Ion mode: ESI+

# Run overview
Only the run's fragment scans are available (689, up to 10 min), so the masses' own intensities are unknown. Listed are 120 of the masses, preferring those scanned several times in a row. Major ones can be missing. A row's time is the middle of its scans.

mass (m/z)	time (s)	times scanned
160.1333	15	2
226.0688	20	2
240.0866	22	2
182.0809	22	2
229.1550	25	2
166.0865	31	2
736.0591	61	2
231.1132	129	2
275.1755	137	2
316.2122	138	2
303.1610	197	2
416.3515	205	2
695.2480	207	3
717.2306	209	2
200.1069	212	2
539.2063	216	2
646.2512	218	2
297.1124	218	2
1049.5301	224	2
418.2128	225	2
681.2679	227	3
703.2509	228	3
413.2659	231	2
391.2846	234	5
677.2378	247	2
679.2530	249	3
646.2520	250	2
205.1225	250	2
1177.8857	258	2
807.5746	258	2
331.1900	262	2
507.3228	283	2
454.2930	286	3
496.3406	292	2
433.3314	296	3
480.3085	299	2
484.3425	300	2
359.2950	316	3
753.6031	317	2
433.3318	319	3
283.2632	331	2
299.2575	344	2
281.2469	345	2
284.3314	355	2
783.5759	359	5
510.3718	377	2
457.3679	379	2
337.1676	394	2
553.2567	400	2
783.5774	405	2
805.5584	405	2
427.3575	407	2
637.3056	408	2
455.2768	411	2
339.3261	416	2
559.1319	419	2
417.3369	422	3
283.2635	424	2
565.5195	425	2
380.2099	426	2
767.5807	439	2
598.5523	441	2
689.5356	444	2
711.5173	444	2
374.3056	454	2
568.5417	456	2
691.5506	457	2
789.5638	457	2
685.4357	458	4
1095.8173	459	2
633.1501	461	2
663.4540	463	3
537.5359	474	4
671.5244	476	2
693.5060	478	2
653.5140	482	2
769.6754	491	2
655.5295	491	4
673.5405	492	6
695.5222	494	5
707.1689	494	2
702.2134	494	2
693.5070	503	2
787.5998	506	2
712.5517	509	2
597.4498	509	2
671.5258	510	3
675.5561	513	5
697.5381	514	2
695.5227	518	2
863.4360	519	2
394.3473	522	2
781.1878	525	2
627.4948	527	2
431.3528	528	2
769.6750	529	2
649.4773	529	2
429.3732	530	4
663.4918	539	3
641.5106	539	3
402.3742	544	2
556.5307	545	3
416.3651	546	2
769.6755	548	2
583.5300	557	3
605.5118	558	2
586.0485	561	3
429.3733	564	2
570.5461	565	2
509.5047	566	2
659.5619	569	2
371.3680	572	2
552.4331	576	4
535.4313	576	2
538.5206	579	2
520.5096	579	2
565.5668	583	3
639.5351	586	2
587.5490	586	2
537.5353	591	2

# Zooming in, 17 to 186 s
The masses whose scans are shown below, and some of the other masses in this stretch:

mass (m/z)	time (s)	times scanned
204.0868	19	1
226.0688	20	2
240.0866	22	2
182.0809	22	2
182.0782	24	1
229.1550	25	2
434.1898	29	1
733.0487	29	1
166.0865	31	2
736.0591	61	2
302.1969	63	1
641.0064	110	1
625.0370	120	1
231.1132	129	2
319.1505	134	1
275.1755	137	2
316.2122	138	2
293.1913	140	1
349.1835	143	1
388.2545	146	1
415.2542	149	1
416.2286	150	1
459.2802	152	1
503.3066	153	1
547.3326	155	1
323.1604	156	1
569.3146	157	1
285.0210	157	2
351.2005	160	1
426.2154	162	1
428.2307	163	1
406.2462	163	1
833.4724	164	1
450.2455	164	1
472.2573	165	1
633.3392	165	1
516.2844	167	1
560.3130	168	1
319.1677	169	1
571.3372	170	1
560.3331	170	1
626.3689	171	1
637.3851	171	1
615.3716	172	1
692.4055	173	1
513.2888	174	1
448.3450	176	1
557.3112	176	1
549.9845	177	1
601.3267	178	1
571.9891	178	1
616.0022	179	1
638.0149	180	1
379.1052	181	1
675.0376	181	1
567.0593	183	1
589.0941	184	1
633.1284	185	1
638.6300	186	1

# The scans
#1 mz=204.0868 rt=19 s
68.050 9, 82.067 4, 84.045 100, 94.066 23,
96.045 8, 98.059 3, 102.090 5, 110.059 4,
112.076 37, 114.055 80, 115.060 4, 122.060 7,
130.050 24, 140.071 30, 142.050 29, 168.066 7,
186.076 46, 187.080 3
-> [M+H]+ of C8H13NO5; best candidate, uncertain: 1-(2,3-dihydroxypropyl)-5-oxopyrrolidine-2-carboxylic acid, O=C(O)C1CCC(=O)N1CC(O)CO. (p = 0.52). Likely class: Carboxylic acids and derivatives.
Peaks:
- 186.076 = C8H12NO4+ loss of H2O
- 168.066 = C8H10NO3+ loss of 2 H2O
- 142.050 = C6H8NO3+ loss of C2H6O2
- 140.071 = C7H10NO2+ loss of CH2O2 + H2O
- 130.050 = C5H8NO3+ loss of C3H6O2
- 122.060 = C7H8NO+
- 114.055 = C5H8NO2+ loss of C3H6O3
- 112.076 = C6H10NO+ loss of C2H4O4
- 94.066 = C6H8N+
- 84.045 = C4H6NO+
- 68.050 = C4H6N+
Possible structures for C8H13NO5 [M+H]+ (probability):
- 52% 1-(2,3-dihydroxypropyl)-5-oxopyrrolidine-2-carboxylic acid, O=C(O)C1CCC(=O)N1CC(O)CO
- 4% 3-hydroxy-2-(4-hydroxy-2-oxopyrrolidin-1-yl)butanoic acid, CC(O)C(C(=O)O)N1CC(O)CC1=O
- 3% O=C(O)CN1C(=O)CCC1C(O)CO (in silico)
- 41% other

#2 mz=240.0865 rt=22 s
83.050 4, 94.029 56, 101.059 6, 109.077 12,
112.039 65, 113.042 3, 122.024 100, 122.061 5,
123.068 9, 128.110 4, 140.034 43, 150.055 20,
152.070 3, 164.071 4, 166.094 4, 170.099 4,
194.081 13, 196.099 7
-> Likely formula C11H13NO5 ([M+H]+, ion C11H14NO5+). (p = 0.95).
Peaks:
- 194.081 = C10H12NO3+ loss of CH2O2
- 164.071 = C9H10NO2+ loss of C2H4O3
- 150.055 = C8H8NO2+ loss of C3H6O3
- 140.034 = C6H6NO3+
- 122.061 = C7H8NO+
- 122.024 = C6H4NO2+
- 112.039 = C5H6NO2+
- 101.059 = C5H9O2+
- 94.029 = C5H4NO+

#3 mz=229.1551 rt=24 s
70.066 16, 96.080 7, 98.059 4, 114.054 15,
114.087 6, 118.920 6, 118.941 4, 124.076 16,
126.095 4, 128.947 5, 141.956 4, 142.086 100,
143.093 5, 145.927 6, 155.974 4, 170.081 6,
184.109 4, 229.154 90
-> [M]+ of C11H21N2O3; best candidate, uncertain: Tmap, CC(C(=O)N1CCCC1C(=O)[O-])[N+](C)(C)C. (p = 0.67).
Peaks:
- 229.154 = C11H21N2O3+ (precursor)
- 170.081 = C8H12NO3+ loss of C3H9N
- 142.086 = C7H12NO2+ loss of C4H9NO
- 124.076 = C7H10NO+
- 114.054 = C5H8NO2+
- 96.080 = C6H10N+
- 70.066 = C4H8N+
Possible structures (probability):
- 67% Tmap, CC(C(=O)N1CCCC1C(=O)[O-])[N+](C)(C)C as [M]+
- 3% C[N+](C)(C)CCC(=O)N1CCCC1C(=O)O as [M]+ (in silico)
- 30% other

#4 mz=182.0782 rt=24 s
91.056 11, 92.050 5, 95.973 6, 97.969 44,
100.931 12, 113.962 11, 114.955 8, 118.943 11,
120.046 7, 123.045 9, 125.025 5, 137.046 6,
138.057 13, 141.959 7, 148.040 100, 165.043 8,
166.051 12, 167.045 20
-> Formula: undetermined. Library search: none.

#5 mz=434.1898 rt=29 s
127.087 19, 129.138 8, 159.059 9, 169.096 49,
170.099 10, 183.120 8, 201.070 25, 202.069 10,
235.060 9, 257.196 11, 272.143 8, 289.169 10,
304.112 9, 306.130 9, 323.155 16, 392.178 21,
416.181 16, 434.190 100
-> Likely formula C17H31N5O4S2 ([M+H]+, ion C17H32N5O4S2+). This scan alone may not settle the call. (p = 0.80).
Peaks:
- 434.190 = C17H32N5O4S2+ (precursor)
- 392.178 = C15H30N5O3S2+ loss of C2H2O
- 306.130 = C12H24N3O2S2+
- 289.169 = C12H25N4O2S+
- 272.143 = C12H22N3O2S+
- 257.196 = C12H25N4O2+
- 235.060 = C10H9N3O4+•
- 202.069 = C12H12NS+
- 183.120 = C11H19S+
- 159.059 = C6H11N2OS+
- 129.138 = C7H17N2+
- 127.087 = C6H11N2O+

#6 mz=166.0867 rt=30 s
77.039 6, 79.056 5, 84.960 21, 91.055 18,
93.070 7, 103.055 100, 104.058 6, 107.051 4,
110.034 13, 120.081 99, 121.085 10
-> Level 2: Phenylalanine | C9H11NO2 | [M+H]+ | c1(CC(N)C(=O)O)ccccc1.
Peaks:
- 120.081 = C8H10N+ phenylalanine immonium
- 103.055 = C8H7+ loss of CH5NO2
- 93.070 = C7H9+ (piece *Cc1ccccc1)
- 91.055 = C7H7+ benzyl/tropylium

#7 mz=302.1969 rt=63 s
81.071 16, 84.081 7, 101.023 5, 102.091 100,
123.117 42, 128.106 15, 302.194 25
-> [M+H]+ of C15H27NO5; best candidate, uncertain: CC1(C)CC(OC(=O)CCC(=O)O)CC(C)(C)N1CCO. (p = 0.65).
Peaks:
- 302.194 = C15H28NO5+ (precursor)
- 128.106 = C7H14NO+
- 123.117 = C9H15+
- 102.091 = C5H12NO+
- 101.023 = C4H5O3+
- 84.081 = C5H10N+
- 81.071 = C6H9+
Possible structures for C15H27NO5 [M+H]+ (probability):
- 65% CC1(C)CC(OC(=O)CCC(=O)O)CC(C)(C)N1CCO
- 5% CC1(C)CC(O)CC(C)(C)N1CCOC(=O)CCC(=O)O
- 4% CCON1C(C)(C)CC(OC(=O)CCC(=O)O)CC1(C)C
- 3% CC(O)N1C(C)(C)CC(OC(=O)CCC(=O)O)CC1(C)C
- 23% other

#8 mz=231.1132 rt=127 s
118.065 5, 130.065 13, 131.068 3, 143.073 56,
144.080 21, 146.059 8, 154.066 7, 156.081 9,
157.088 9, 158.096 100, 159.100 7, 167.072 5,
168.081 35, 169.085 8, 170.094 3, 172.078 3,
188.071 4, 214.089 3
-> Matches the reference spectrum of Tetrahydroharman-3-carboxylic acid. Formula C13H14N2O2, ion [M+H]+, structure CC1NC(C(=O)O)Cc2c1[nH]c1ccccc21.
Peaks:
- 188.071 = C11H10NO2+ loss of C2H5N
- 168.081 = C12H10N+ loss of CH5NO2
- 158.096 = C11H12N+ loss of C2H3NO2
- 156.081 = C11H10N+ loss of C2H5NO2
- 154.066 = C11H8N+ loss of C2H7NO2
- 146.059 = C9H8NO+ loss of C4H7NO
- 143.073 = C10H9N+•
- 130.065 = C9H8N+ indolylmethyl (quinolinium)
- 118.065 = C8H8N+

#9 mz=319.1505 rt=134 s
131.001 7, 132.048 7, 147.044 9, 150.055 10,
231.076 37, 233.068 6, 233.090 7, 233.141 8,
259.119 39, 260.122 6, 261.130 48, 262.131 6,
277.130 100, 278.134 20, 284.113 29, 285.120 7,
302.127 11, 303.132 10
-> Best ion formula, uncertain: C14H19N6O3+. (p = 0.77).
Peaks:
- 303.132 = C14H17N5O3+•
- 277.130 = C13H17N4O3+ loss of CH2N2
- 259.119 = C13H15N4O2+ loss of CH4N2O
- 233.141 = C12H17N4O+ loss of C2H2N2O2
- 233.068 = C10H9N4O3+ loss of C4H10N2
- 231.076 = C12H11N2O3+ loss of C2H8N4
- 150.055 = C8H8NO2+
- 147.044 = C9H7O2+

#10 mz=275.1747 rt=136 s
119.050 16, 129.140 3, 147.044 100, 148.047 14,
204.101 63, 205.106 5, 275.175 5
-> [M+H]+ of C16H22N2O2, probably O=C(C=Cc1ccc(O)cc1)NCCCN1CCCC1. (p = 0.74). Likely class: Cinnamic acids and derivatives.
Peaks:
- 275.175 = C16H23N2O2+ (precursor)
- 204.101 = C12H14NO2+ (piece *CCCNC(=O)C=Cc1ccc(O)cc1)
- 147.044 = C9H7O2+ coumaroyl acylium
- 119.050 = C8H7O+ (piece *C=Cc1ccc(O)cc1)
Possible structures for C16H22N2O2 [M+H]+ (probability):
- 74% O=C(C=Cc1ccc(O)cc1)NCCCN1CCCC1
- 26% other

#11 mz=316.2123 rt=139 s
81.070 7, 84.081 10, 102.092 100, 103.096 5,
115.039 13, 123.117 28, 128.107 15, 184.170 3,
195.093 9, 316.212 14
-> Likely formula C16H29NO5 ([M+H]+, ion C16H30NO5+). (p = 0.90). Likely class: Fatty Acyls.
Peaks:
- 316.212 = C16H30NO5+ (precursor)
- 128.107 = C7H14NO+
- 123.117 = C9H15+
- 115.039 = C5H7O3+
- 102.092 = C5H12NO+
- 84.081 = C5H10N+
- 81.070 = C6H9+
Possible structures for C16H29NO5 [M+H]+ (probability):
- 11% COC(=O)CCC(=O)OCCN1C(C)(C)CC(O)CC1(C)C
- 3% CC1(C)CC(OC(=O)CCCC(=O)O)CC(C)(C)N1CCO (in silico)
- 3% COC(=O)CCC(=O)OC1CC(C)(C)N(CCO)C(C)(C)C1 (in silico)
- 83% other

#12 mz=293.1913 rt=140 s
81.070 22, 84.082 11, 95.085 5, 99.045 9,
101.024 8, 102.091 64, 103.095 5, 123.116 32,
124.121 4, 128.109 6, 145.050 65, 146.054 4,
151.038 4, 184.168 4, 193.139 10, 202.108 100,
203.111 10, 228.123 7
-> Small ions: 123.116 C9H15+, 102.091 C5H12NO+, 81.070 C6H9+. Formula: undetermined. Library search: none.

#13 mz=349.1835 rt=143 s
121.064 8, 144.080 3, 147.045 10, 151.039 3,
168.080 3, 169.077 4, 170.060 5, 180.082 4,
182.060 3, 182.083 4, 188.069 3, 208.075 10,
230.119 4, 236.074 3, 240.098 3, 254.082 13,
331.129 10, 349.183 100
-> Best ion formula, uncertain: C14H30NaO8+. Another ion of the same compound would help confirm this.

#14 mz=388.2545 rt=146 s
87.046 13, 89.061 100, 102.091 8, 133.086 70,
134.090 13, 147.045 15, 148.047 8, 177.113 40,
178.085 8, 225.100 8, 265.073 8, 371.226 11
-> [M+NH4]+ of C16H34O9, probably Octaethylene glycol, OCCOCCOCCOCCOCCOCCOCCOCCO. (p = 0.88). Likely class: Organooxygen compounds.
Peaks:
- 371.226 = C16H35O9+ loss of NH3
- 177.113 = C8H17O4+ (piece *CCOCCOCCOCCO)
- 133.086 = C6H13O3+ (piece *CCOCCOCCO)
- 89.061 = C4H9O2+ (piece *CCOCCO)
Possible structures for C16H34O9 [M+NH4]+ (probability):
- 88% Octaethylene glycol, OCCOCCOCCOCCOCCOCCOCCOCCO
- 12% other

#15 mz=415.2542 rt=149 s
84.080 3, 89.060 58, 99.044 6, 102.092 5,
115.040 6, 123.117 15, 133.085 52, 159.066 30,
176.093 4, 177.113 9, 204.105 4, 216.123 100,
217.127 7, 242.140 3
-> Composition C18H39O10+; not identified further. (p = 0.98). Likely class: Organooxygen compounds. This scan alone may not settle the call.
Peaks:
- 159.066 = C7H11O4+
- 133.085 = C6H13O3+
- 123.117 = C9H15+
- 99.044 = C5H7O2+
- 89.060 = C4H9O2+

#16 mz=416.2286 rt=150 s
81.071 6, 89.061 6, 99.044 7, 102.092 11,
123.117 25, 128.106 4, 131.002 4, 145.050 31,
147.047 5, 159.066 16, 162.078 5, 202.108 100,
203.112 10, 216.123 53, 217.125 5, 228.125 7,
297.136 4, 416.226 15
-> Likely formula C20H33NO8 ([M+H]+, ion C20H34NO8+). This scan alone may not settle the call. (p = 0.89).
Peaks:
- 416.226 = C20H34NO8+ (precursor)
- 216.123 = C10H18NO4+
- 202.108 = C9H16NO4+
- 159.066 = C7H11O4+
- 145.050 = C6H9O4+
- 123.117 = C9H15+
- 102.092 = C5H12NO+
- 99.044 = C5H7O2+

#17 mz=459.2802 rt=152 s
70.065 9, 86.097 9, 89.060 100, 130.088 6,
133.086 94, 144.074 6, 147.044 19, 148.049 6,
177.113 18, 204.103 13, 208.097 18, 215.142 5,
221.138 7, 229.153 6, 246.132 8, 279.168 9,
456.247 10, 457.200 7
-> [M+H]+ of C20H42O11, probably decaethylene glycol, OCCOCCOCCOCCOCCOCCOCCOCCOCCOCCO. (p = 0.83). Likely class: Organooxygen compounds.
Peaks:
- 221.138 = C10H21O5+ (piece *CCOCCOCCOCCOCCO)
- 177.113 = C8H17O4+ (piece *CCOCCOCCOCCO)
- 147.044 = C9H7O2+
- 133.086 = C6H13O3+ (piece *CCOCCOCCO)
- 89.060 = C4H9O2+ (piece *CCOCCO)
Possible structures for C20H42O11 [M+H]+ (probability):
- 83% decaethylene glycol, OCCOCCOCCOCCOCCOCCOCCOCCOCCOCCO
- 17% other

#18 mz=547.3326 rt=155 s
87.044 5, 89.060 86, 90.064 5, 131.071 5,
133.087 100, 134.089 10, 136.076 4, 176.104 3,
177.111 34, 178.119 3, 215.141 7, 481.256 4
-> [M+H]+ of C24H50O13, probably dodecaethylene glycol, OCCOCCOCCOCCOCCOCCOCCOCCOCCOCCOCCOCCO. (p = 0.81). Likely class: Organooxygen compounds.
Peaks:
- 177.111 = C8H17O4+ (piece *CCOCCOCCOCCO)
- 133.087 = C6H13O3+ (piece *CCOCCOCCO)
- 131.071 = C6H11O3+
- 89.060 = C4H9O2+ (piece *CCOCCO)
- 87.044 = C4H7O2+
Possible structures for C24H50O13 [M+H]+ (probability):
- 81% dodecaethylene glycol, OCCOCCOCCOCCOCCOCCOCCOCCOCCOCCOCCOCCO
- 19% other

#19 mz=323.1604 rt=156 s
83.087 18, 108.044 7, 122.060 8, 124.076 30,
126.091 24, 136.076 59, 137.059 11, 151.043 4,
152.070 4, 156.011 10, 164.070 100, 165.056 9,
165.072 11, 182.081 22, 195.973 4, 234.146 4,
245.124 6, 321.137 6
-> Composition C16H23N2O5+; not identified further. This scan alone may not settle the call. (p = 0.92).
Peaks:
- 182.081 = C9H12NO3+
- 164.070 = C9H10NO2+
- 137.059 = C8H9O2+
- 136.076 = C8H10NO+
- 126.091 = C7H12NO+
- 124.076 = C7H10NO+
- 122.060 = C7H8NO+
- 108.044 = C6H6NO+

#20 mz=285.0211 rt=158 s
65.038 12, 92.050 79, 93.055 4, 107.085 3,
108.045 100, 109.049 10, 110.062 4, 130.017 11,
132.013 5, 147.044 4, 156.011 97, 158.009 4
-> Level 2: Sulfachloropyridazine | C10H9ClN4O2S | [M+H]+ | c1(NS(=O)(=O)c2ccc(N)cc2)ccc(Cl)nn1.
Peaks:
- 156.011 = C6H6NO2S+ (piece *S(=O)(=O)c1ccc(N)cc1)
- 130.017 = C4H5ClN3+ (piece *Nc1ccc(Cl)nn1)
- 108.045 = C6H6NO+
- 92.050 = C6H6N+ (piece *c1ccc(N)cc1)
- 65.038 = C5H5+

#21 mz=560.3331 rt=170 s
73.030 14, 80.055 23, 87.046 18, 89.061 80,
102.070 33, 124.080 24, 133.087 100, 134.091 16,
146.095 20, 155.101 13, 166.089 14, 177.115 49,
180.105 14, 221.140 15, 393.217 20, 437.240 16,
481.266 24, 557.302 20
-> Small ions: 133.087 C6H13O3+. Often a marker: 133.087 (polyethylene glycol unit); isomers are possible. Formula: undetermined. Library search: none.

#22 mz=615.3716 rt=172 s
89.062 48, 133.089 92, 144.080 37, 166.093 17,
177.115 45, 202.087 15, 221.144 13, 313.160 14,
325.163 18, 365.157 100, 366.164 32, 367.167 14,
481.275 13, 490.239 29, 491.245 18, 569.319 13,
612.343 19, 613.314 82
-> Best ion formula, uncertain: C28H51N6O9+. This spectrum alone may not be enough to confirm it. (p = 0.69).
Peaks:
- 569.319 = C27H45N4O9+ loss of CH6N2
- 491.245 = C19H35N6O9+
- 490.239 = C19H34N6O9+•
- 481.275 = C22H37N6O6+
- 365.157 = C14H25N2O9+
- 202.087 = C12H12NO2+
- 177.115 = C11H15NO+•
- 144.080 = C10H10N+
- 133.089 = C9H11N+•

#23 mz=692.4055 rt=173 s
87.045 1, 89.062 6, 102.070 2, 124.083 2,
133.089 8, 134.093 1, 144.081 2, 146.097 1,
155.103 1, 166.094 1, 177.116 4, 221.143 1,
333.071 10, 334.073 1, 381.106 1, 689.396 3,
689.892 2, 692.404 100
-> Small ions: 146.097 C10H12N+, 144.081 C10H10N+. Formula: undetermined. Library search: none.

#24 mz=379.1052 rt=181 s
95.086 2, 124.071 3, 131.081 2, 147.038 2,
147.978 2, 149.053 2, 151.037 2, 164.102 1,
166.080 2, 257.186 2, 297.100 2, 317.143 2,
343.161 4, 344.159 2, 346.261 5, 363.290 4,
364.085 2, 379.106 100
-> Small ions: 131.081 C5H11N2O2+, 95.086 C7H11+. Formula: undetermined. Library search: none.

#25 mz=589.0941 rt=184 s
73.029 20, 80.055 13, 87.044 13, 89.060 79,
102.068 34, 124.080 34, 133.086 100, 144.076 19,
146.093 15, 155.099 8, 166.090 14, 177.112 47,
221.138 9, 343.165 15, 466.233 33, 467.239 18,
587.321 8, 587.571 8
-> Small ions: 144.076 C5H10N3O2+, 89.060 C4H9O2+, 87.044 C4H7O2+, 73.029 C3H5O2+. Often a marker: 89.060 (polyethylene glycol unit); isomers are possible. Formula: undetermined. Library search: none.

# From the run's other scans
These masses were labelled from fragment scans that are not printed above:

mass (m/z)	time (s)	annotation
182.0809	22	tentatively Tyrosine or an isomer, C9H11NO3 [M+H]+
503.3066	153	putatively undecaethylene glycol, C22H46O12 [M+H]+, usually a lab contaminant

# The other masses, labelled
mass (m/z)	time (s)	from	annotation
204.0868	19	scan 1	tentatively 1-(2,3-dihydroxypropyl)-5-oxopyrrolidine-2-carboxylic acid, C8H13NO5 [M+H]+
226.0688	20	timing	probably [M+Na]+ of the molecule that gives 204.0868 (C8H13NO5)
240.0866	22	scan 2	probably C11H13NO5 [M+H]+
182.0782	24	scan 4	unknown
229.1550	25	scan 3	tentatively Tmap, C11H21N2O3 [M]+
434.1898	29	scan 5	probably C17H31N5O4S2 [M+H]+
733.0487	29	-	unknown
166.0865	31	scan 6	putatively Phenylalanine, C9H11NO2 [M+H]+
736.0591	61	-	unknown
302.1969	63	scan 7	tentatively CC1(C)CC(OC(=O)CCC(=O)O)CC(C)(C)N1CCO, C15H27NO5 [M+H]+, usually a lab contaminant
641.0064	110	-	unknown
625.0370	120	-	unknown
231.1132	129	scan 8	putatively Tetrahydroharman-3-carboxylic acid, C13H14N2O2 [M+H]+
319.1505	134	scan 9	tentatively C14H19N6O3+
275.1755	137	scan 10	likely O=C(C=Cc1ccc(O)cc1)NCCCN1CCCC1, C16H22N2O2 [M+H]+
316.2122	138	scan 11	probably C16H29NO5 [M+H]+
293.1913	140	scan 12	unknown
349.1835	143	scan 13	tentatively C14H30NaO8+
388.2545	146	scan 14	likely Octaethylene glycol, C16H34O9 [M+NH4]+, usually a lab contaminant
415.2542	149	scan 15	probably C18H39O10+, in a PEG-type series, so probably a contaminant
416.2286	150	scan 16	probably C20H33NO8 [M+H]+
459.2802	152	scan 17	likely decaethylene glycol, C20H42O11 [M+H]+, usually a lab contaminant
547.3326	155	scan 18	likely dodecaethylene glycol, C24H50O13 [M+H]+, usually a lab contaminant
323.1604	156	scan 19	probably C16H23N2O5+
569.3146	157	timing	probably [M+Na]+ of the molecule that gives 547.3326 (likely dodecaethylene glycol), usually a lab contaminant
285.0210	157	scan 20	putatively Sulfachloropyridazine, C10H9ClN4O2S [M+H]+, often an added standard
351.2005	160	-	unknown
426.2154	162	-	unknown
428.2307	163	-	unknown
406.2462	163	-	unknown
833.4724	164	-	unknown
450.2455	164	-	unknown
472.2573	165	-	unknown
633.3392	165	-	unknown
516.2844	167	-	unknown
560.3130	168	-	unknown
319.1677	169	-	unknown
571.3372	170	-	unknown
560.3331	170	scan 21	unknown
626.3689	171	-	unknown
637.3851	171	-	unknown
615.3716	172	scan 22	tentatively C28H51N6O9+
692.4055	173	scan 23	unknown
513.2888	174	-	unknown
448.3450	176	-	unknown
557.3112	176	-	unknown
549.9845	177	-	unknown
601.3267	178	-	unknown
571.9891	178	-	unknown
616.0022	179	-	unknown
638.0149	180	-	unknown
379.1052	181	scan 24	unknown
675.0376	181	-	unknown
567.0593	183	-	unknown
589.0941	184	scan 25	unknown
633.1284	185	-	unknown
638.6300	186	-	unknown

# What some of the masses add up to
- At 19 s, 2 masses probably come from one molecule, tentatively 1-(2,3-dihydroxypropyl)-5-oxopyrrolidine-2-carboxylic acid (C8H13NO5): 204.0868 [M+H]+ and 226.0688 [M+Na]+.
- At 155 s, 2 masses probably come from one molecule, likely dodecaethylene glycol (C24H50O13), usually a lab contaminant: 547.3326 [M+H]+ and 569.3146 [M+Na]+.